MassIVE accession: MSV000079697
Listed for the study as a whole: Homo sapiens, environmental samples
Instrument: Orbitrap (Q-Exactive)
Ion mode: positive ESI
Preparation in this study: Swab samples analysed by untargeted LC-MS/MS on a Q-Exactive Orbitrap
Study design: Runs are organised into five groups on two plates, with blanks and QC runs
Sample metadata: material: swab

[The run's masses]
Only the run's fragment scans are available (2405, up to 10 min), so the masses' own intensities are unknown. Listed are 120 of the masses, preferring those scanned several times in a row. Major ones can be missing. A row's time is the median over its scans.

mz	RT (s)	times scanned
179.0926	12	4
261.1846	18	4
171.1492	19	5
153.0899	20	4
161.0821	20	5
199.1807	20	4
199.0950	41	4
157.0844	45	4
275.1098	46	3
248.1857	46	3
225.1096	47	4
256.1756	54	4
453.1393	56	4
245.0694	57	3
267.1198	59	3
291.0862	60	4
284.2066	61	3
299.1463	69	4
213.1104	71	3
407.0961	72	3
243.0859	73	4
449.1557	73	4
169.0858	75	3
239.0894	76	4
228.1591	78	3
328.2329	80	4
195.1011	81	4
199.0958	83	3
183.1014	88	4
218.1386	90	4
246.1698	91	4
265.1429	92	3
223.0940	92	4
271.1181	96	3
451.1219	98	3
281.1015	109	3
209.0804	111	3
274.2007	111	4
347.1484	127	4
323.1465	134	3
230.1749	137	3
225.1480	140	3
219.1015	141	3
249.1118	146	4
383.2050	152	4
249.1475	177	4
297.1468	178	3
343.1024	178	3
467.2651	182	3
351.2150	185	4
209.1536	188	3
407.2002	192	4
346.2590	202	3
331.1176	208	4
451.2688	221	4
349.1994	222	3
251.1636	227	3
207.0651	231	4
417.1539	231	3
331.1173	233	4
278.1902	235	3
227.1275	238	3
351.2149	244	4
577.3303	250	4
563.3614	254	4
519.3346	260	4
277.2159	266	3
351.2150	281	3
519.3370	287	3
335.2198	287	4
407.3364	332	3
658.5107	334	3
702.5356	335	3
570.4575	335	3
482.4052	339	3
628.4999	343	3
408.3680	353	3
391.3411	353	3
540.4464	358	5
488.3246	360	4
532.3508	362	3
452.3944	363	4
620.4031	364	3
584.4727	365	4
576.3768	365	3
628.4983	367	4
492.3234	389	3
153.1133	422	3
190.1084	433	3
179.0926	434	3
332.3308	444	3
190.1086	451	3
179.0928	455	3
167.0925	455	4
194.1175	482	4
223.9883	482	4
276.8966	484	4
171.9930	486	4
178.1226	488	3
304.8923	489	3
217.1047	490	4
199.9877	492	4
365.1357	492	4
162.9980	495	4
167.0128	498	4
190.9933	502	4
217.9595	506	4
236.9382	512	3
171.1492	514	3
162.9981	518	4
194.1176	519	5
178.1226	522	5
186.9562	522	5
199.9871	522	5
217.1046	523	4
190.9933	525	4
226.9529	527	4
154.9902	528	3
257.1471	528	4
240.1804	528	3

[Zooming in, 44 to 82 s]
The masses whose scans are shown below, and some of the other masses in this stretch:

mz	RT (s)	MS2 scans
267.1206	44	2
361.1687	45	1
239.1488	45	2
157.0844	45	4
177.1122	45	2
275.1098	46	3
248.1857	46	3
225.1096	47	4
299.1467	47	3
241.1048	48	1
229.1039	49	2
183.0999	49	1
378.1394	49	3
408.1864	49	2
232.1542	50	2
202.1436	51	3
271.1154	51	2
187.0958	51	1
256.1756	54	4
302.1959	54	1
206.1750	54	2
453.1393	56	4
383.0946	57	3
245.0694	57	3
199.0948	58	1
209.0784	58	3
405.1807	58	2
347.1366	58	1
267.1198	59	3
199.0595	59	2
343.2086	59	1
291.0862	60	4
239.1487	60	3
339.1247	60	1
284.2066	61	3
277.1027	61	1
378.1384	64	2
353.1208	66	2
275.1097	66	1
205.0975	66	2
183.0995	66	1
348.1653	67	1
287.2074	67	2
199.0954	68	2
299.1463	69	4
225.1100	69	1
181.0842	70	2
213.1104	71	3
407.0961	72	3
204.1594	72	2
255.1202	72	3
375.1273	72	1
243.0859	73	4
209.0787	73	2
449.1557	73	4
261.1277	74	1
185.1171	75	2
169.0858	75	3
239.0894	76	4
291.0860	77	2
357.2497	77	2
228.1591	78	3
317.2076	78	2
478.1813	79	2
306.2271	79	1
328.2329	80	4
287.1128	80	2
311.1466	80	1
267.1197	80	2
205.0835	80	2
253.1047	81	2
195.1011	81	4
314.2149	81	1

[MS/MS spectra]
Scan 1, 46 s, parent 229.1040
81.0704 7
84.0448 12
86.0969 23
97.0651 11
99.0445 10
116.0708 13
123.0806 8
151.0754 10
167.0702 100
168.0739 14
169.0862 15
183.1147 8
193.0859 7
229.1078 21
No confident match or formula.

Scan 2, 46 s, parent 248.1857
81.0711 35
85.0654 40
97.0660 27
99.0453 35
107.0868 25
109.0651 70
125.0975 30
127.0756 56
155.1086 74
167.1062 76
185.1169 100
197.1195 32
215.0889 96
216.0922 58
Ion C12H26NO4+, likely [M+NH4]+ of C12H22O4; structure open.

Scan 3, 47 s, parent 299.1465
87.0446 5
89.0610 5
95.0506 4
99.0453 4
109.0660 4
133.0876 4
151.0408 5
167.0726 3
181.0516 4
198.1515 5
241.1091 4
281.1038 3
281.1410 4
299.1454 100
Ion formula probably C13H24NaO6+. A better scan would help confirm this.

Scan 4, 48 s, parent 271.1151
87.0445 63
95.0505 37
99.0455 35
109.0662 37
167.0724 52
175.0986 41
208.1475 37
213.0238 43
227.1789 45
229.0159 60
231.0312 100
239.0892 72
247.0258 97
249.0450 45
Precursor loses CH4O to 239.0892. By mass alone: 87.0445 C4H7O2+.

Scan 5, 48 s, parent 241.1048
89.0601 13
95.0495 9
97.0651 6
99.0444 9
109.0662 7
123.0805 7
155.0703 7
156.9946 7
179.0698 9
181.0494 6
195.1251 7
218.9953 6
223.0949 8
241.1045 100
Ion formula probably C10H18NaO5+. Another ion of the same compound would help confirm this.

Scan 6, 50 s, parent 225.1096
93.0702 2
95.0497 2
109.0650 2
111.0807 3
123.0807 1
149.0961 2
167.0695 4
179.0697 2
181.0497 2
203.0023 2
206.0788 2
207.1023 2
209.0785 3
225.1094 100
Ion formula probably C10H18NaO4+. A better scan would help confirm this.

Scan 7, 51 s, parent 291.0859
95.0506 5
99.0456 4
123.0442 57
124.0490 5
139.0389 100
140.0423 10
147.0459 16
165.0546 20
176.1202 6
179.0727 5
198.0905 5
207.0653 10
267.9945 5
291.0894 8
[M+H]+ of C15H14O6; best candidate, uncertain: epicatechin, Oc1cc(O)c2c(c1)OC(c1ccc(O)c(O)c1)C(O)C2. Likely class: Flavonoids.
Chance of each structure for C15H14O6 [M+H]+:
  51% epicatechin, Oc1cc(O)c2c(c1)OC(c1ccc(O)c(O)c1)C(O)C2
  3% Oc1cc(O)c(CC2OC2c2ccc(O)c(O)c2)c(O)c1
  46% other
Peak assignments:
  291.0894 C15H15O6+ (precursor)
  207.0653 C11H11O4+ (loss of C4H4O2)
  165.0546 C9H9O3+
  139.0389 C7H7O3+
  123.0442 C7H7O2+

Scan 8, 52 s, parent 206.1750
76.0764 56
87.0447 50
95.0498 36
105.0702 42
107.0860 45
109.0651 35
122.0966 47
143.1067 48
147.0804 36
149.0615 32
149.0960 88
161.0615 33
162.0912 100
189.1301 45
Ion formula probably C10H24NO3+.

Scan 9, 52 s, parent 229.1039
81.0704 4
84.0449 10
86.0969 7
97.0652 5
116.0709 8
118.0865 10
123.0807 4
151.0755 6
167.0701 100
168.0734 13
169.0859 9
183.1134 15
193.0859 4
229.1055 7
Ion C11H17O5+, likely [M+H]+ of C11H16O5; structure open.
Peak assignments:
  229.1055 C11H17O5+ (precursor)
  193.0859 C11H13O3+ (loss of 2 H2O)
  169.0859 C9H13O3+ (loss of C2H4O2)
  167.0701 C9H11O3+ (loss of C2H6O2)
  151.0755 C9H11O2+ (loss of C2H6O3)
  97.0652 C6H9O+
  81.0704 C6H9+

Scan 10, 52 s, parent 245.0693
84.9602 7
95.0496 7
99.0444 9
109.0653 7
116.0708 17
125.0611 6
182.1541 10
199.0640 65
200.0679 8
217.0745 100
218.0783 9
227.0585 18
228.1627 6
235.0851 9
Likely metal adduct ion. A better scan would help confirm this.

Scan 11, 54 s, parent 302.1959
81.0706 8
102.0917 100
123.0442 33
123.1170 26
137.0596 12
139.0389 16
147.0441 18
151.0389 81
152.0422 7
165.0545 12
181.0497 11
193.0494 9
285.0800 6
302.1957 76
[M+H]+ of C15H27NO5; best candidate, uncertain: CC1(C)CC(OC(=O)CCC(=O)O)CC(C)(C)N1CCO.
Chance of each structure for C15H27NO5 [M+H]+:
  70% CC1(C)CC(OC(=O)CCC(=O)O)CC(C)(C)N1CCO
  30% other
Peak assignments:
  302.1957 C15H28NO5+ (precursor)
  165.0545 C9H9O3+
  151.0389 C8H7O3+
  147.0441 C9H7O2+
  139.0389 C7H7O3+
  137.0596 C8H9O2+
  123.1170 C9H15+
  123.0442 C7H7O2+
  102.0917 C5H12NO+
  81.0706 C6H9+

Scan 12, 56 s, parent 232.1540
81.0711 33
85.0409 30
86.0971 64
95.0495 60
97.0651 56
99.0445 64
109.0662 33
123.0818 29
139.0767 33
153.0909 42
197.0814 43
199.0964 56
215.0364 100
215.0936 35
Ion formula probably C11H22NO4+.

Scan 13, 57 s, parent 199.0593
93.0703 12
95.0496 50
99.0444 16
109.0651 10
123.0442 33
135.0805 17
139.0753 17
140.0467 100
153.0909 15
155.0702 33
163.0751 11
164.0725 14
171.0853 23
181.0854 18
[M+H]+ of C9H10O5; a weak lead is Syringic acid, COc1cc(C(=O)O)cc(OC)c1O or something close to it. Likely class: Benzene and substituted derivatives.
Chance of each structure for C9H10O5 [M+H]+:
  33% Syringic acid, COc1cc(C(=O)O)cc(OC)c1O
  16% 3-Hydroxy-4,5-dimethoxybenzoic acid, COc1cc(C(=O)O)cc(O)c1OC
  51% other
Peak assignments:
  155.0702 C8H11O3+ (loss of CO2)
  140.0467 C7H8O3+•
  123.0442 C7H7O2+ (loss of C2H4O3)
  109.0651 C7H9O+ (loss of C2H2O4)
  99.0444 C5H7O2+
  95.0496 C6H7O+
  93.0703 C7H9+

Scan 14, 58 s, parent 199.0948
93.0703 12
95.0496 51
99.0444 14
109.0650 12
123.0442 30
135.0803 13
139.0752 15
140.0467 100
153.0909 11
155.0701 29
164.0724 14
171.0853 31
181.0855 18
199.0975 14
Precursor loses H2O to 181.0855. By mass alone: 155.0701 C8H11O3+, 135.0803 C9H11O+, 123.0442 C7H7O2+, 109.0650 C7H9O+.

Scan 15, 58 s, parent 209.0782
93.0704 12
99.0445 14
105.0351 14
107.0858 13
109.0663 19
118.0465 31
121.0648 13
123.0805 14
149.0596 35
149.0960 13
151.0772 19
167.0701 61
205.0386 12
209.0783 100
Ion formula probably C9H14NaO4+. A better scan would help confirm this.

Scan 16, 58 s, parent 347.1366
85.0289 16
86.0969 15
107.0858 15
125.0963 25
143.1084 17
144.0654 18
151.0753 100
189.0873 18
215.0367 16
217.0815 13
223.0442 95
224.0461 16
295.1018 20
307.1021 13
By mass alone: 144.0654 C6H10NO3+, 107.0858 C8H11+, 86.0969 C5H12N+, 85.0289 C4H5O2+.

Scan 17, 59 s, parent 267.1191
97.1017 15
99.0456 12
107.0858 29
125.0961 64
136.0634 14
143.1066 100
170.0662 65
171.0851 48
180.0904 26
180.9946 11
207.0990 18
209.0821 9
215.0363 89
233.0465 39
Precursor loses C2H4O2 to 207.0990. By mass alone: 143.1066 C8H15O2+, 107.0858 C8H11+, 97.1017 C7H13+.

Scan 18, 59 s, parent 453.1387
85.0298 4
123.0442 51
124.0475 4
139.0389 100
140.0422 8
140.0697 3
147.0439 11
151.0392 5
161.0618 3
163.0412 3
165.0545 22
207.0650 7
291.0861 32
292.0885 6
[M+H]+ of C21H24O11; a weak lead is Catechin 7-O-glucopyranoside, OCC1OC(Oc2cc(O)c3c(c2)OC(c2ccc(O)c(O)c2)C(O)C3)C(O)C(O)C1O or something close to it. Likely class: Flavonoids.
Peak assignments:
  291.0861 C15H15O6+
  207.0650 C11H11O4+
  165.0545 C9H9O3+
  151.0392 C8H7O3+
  147.0439 C9H7O2+
  139.0389 C7H7O3+
  123.0442 C7H7O2+

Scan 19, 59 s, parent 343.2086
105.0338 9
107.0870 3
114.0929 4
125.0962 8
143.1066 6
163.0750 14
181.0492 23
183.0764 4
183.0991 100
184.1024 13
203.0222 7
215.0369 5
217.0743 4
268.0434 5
Ion formula probably C16H32NaO6+.
Peak assignments:
  183.0991 C8H16NaO3+
  163.0750 C10H11O2+
  143.1066 C8H15O2+
  105.0338 C7H5O+

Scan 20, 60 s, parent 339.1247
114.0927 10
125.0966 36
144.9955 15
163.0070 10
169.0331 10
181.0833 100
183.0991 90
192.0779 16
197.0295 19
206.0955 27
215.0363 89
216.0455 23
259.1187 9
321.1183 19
Unassigned.

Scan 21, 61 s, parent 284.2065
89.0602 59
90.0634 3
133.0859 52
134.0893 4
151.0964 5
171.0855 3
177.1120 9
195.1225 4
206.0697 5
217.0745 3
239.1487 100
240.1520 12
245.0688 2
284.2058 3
[M+NH4]+ of C12H26O6; best candidate, uncertain: 3,6,9,12,15-Pentaoxaheptadecan-1-ol, CCOCCOCCOCCOCCOCCO. Likely class: Organooxygen compounds.
Chance of each structure for C12H26O6 [M+NH4]+:
  55% 3,6,9,12,15-Pentaoxaheptadecan-1-ol, CCOCCOCCOCCOCCOCCO
  45% other
Peak assignments:
  284.2058 C12H30NO6+ (precursor)
  239.1487 C10H23O6+ (loss of C2H7N)
  195.1225 C8H19O5+ (loss of C4H11NO)
  151.0964 C6H15O4+
  133.0859 C6H13O3+
  89.0602 C4H9O2+

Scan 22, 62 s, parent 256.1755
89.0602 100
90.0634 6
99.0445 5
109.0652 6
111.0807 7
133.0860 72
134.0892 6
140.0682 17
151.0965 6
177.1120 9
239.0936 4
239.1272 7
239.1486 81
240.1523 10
[M+NH4]+ of C10H22O6, probably pentaethylene glycol, OCCOCCOCCOCCOCCO. Likely class: Organooxygen compounds.
Chance of each structure for C10H22O6 [M+NH4]+:
  80% pentaethylene glycol, OCCOCCOCCOCCOCCO
  20% other
Peak assignments:
  239.1486 C10H23O6+ (loss of NH3)
  177.1120 C8H17O4+ from *CCOCCOCCOCCO
  151.0965 C6H15O4+ from *OCCOCCOCCO
  133.0860 C6H13O3+ from *CCOCCOCCO
  111.0807 C7H11O+
  109.0652 C7H9O+
  99.0445 C5H7O2+
  89.0602 C4H9O2+ from *CCOCCO

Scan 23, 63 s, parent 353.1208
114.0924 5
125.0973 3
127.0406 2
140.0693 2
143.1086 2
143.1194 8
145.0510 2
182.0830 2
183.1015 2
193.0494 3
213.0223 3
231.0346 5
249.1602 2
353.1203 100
Ion formula probably C15H22NaO8+. A better scan would help confirm this.

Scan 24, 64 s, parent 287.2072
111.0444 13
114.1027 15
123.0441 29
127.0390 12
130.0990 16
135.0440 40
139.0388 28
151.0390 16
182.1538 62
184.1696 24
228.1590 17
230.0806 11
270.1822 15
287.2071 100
Ion formula probably C13H27N4O3+.
Peak assignments:
  287.2071 C13H27N4O3+ (precursor)
  270.1822 C13H24N3O3+ (loss of NH3)
  228.1590 C12H22NO3+ (loss of CH5N3)
  184.1696 C11H22NO+
  182.1538 C11H20NO+
  151.0390 C8H7O3+
  139.0388 C7H7O3+
  135.0440 C8H7O2+
  127.0390 C6H7O3+
  123.0441 C7H7O2+
  114.1027 C5H12N3+
  111.0444 C6H7O2+

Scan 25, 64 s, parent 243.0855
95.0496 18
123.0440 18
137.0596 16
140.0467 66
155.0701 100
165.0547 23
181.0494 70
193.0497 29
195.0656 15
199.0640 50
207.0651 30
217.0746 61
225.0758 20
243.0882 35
[M+H]+ of C11H14O6; best candidate, uncertain: 2,3-dihydroxy-1-(4-hydroxy-3,5-dimethoxyphenyl)propan-1-one, COc1cc(C(=O)C(O)CO)cc(OC)c1O.
Chance of each structure for C11H14O6 [M+H]+:
  57% 2,3-dihydroxy-1-(4-hydroxy-3,5-dimethoxyphenyl)propan-1-one, COc1cc(C(=O)C(O)CO)cc(OC)c1O
  4% methyl 2-hydroxy-2-(4-hydroxy-3,5-dimethoxyphenyl)acetate, COC(=O)C(O)c1cc(OC)c(O)c(OC)c1
  3% syringylglycerol, COc1cc(C(=O)OCCO)cc(OC)c1O
  36% other
Peak assignments:
  243.0882 C11H15O6+ (precursor)
  225.0758 C11H13O5+ (loss of H2O)
  207.0651 C11H11O4+ (loss of 2 H2O)
  195.0656 C10H11O4+ (loss of CH4O2)
  193.0497 C10H9O4+
  181.0494 C9H9O4+ (loss of C2H6O2)
  165.0547 C9H9O3+ (loss of C2H6O3)
  155.0701 C8H11O3+ (loss of C3H4O3)
  140.0467 C7H8O3+•
  137.0596 C8H9O2+
  123.0440 C7H7O2+
  95.0496 C6H7O+

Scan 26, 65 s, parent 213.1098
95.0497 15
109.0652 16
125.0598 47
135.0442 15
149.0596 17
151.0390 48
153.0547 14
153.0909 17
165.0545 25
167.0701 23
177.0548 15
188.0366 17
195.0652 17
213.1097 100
Ion formula probably C9H18NaO4+. This spectrum alone may not be enough to confirm it.

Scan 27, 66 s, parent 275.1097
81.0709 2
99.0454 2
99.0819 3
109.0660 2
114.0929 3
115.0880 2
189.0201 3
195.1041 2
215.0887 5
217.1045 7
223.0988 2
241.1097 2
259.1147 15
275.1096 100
Ion formula probably C10H20NaO7+. A better scan would help confirm this.

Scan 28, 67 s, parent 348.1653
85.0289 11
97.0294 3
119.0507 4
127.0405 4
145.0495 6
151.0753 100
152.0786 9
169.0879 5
Likely COc1cc(CCO)ccc1OC1OC(CO)C(O)C(O)C1O or a close isomer (C15H22O8, [M+NH4]+). Likely class: Organooxygen compounds.
Chance of each structure for C15H22O8 [M+NH4]+:
  12% COc1cc(CCO)ccc1OC1OC(CO)C(O)C(O)C1O
  8% COc1cc(CCOC2OC(CO)C(O)C(O)C2O)ccc1O
  3% COc1ccc(CCO)cc1OC1OC(CO)C(O)C(O)C1O (in silico)
  77% other
Peak assignments:
  151.0753 C9H11O2+
  145.0495 C6H9O4+
  85.0289 C4H5O2+

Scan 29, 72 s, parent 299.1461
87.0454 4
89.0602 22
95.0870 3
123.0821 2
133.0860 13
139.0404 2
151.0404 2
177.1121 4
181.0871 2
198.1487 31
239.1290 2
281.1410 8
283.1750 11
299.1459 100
Composition C13H24NaO6+; not identified further. A better scan would help confirm this.

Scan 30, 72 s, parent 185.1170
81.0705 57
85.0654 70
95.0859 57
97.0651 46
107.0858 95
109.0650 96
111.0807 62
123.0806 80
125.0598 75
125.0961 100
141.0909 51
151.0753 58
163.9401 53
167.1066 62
Ion C10H17O3+, likely [M+H]+ of C10H16O3; structure open.
Chance of each structure for C10H16O3 [M+H]+:
  14% 3-isopropenyl-6-oxoheptanoic acid, C=C(C)C(CCC(C)=O)CC(=O)O
  86% other
Peak assignments:
  167.1066 C10H15O2+ (loss of H2O)
  151.0753 C9H11O2+
  141.0909 C8H13O2+ (loss of C2H4O)
  125.0598 C7H9O2+ (loss of C3H8O)
  111.0807 C7H11O+ (loss of C3H6O2)
  109.0650 C7H9O+ (loss of C3H8O2)
  107.0858 C8H11+ (loss of C2H6O3)
  97.0651 C6H9O+ (loss of C4H8O2)
  95.0859 C7H11+ (loss of C3H6O3)
  85.0654 C5H9O+
  81.0705 C6H9+

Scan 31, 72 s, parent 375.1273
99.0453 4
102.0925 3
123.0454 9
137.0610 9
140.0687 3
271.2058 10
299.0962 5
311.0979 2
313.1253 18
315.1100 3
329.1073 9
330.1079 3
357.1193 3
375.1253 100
Ion formula probably C14H24NaO10+. A better scan would help confirm this.

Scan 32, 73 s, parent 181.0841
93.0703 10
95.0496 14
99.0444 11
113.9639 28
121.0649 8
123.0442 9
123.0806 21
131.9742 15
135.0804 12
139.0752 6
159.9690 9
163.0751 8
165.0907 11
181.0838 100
Ion formula probably C8H14NaO3+. This spectrum alone may not be enough to confirm it.

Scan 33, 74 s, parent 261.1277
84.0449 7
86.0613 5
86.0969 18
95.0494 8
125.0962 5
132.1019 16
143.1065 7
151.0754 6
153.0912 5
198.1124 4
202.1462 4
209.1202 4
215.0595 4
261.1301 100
By mass alone: 153.0912 C9H13O2+, 143.1065 C8H15O2+, 132.1019 C6H14NO2+, 95.0494 C6H7O+, 86.0969 C5H12N+, 84.0449 C4H6NO+. Commonly read as 86.0969 (leucine or isoleucine immonium), 84.0449 (glutamate or glutamine fragment), though other structures fit.

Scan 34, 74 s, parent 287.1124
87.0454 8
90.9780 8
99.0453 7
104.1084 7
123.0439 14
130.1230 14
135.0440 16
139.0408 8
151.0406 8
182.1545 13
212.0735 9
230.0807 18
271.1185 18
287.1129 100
Ion formula probably C13H19O7+.

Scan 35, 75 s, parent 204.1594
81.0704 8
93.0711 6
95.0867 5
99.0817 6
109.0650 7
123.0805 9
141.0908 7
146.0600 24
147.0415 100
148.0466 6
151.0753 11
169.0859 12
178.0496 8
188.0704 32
Ion formula probably C10H22NO3+. A better scan would help confirm this. Much of the strong signal is not assigned to this ion.

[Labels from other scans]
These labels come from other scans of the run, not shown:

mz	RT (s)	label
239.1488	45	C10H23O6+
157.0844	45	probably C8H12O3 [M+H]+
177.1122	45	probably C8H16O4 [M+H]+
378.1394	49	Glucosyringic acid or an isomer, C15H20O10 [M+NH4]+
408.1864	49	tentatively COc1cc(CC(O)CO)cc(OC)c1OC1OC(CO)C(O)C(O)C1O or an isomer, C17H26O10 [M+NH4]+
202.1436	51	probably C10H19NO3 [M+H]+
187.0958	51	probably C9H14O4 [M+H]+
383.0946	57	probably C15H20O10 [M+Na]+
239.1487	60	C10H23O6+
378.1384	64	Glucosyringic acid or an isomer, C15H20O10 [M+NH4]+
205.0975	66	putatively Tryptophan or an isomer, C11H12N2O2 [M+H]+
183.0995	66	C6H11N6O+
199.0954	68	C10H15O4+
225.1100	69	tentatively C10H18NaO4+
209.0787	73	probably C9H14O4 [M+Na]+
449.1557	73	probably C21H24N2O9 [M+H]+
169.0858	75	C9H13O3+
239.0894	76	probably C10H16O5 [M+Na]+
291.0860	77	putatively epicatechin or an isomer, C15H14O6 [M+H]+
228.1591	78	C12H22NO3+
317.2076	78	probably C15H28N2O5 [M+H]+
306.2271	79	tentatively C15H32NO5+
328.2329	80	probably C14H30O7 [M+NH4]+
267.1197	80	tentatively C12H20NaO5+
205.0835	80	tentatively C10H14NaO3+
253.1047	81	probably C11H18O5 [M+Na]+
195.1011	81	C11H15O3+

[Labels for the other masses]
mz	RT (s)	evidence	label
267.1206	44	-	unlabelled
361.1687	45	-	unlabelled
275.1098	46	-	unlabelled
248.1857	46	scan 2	probably C12H22O4 [M+NH4]+
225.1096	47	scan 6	tentatively C10H18NaO4+
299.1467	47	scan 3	tentatively C13H24NaO6+
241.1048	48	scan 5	tentatively C10H18NaO5+
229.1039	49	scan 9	probably C11H16O5 [M+H]+
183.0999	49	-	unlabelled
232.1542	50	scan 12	tentatively C11H22NO4+
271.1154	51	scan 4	unlabelled
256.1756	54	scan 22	likely pentaethylene glycol, C10H22O6 [M+NH4]+, usually a lab contaminant
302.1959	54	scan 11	tentatively CC1(C)CC(OC(=O)CCC(=O)O)CC(C)(C)N1CCO, C15H27NO5 [M+H]+, usually a lab contaminant
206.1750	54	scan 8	tentatively C10H24NO3+
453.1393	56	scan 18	tentatively Catechin 7-O-glucopyranoside or an isomer, C21H24O11 [M+H]+
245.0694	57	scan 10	probably a metal adduct ion
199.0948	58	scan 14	unlabelled
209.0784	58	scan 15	tentatively C9H14NaO4+
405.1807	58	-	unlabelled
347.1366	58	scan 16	unlabelled
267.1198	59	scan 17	unlabelled
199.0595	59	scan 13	tentatively Syringic acid or an isomer, C9H10O5 [M+H]+
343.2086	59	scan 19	tentatively C16H32NaO6+
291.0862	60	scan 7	tentatively epicatechin, C15H14O6 [M+H]+
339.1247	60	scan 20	unlabelled
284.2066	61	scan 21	tentatively 3,6,9,12,15-Pentaoxaheptadecan-1-ol, C12H26O6 [M+NH4]+, usually a lab contaminant
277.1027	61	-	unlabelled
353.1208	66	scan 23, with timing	probably [M+Na]+ of the molecule that gives 348.1653 (likely COc1cc(CCO)ccc1OC1OC(CO)C(O)C(O)C1O or an isomer)
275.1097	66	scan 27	tentatively C10H20NaO7+
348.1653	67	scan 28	likely COc1cc(CCO)ccc1OC1OC(CO)C(O)C(O)C1O or an isomer, C15H22O8 [M+NH4]+
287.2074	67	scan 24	tentatively C13H27N4O3+
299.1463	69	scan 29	probably C13H24NaO6+
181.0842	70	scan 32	tentatively C8H14NaO3+
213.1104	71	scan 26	tentatively C9H18NaO4+
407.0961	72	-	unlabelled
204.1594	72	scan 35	tentatively C10H22NO3+ (the spectrum may be mixed)
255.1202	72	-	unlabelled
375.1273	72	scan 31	tentatively C14H24NaO10+
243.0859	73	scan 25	tentatively 2,3-dihydroxy-1-(4-hydroxy-3,5-dimethoxyphenyl)propan-1-one, C11H14O6 [M+H]+
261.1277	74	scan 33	unlabelled
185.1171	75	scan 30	probably C10H16O3 [M+H]+
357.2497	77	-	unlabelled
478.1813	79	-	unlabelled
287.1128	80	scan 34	tentatively C13H19O7+
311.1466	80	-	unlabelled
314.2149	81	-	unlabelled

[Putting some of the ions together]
- At 67 s, 2 masses probably come from one molecule, likely COc1cc(CCO)ccc1OC1OC(CO)C(O)C(O)C1O or an isomer (C15H22O8): 348.1653 [M+NH4]+ and 353.1208 [M+Na]+.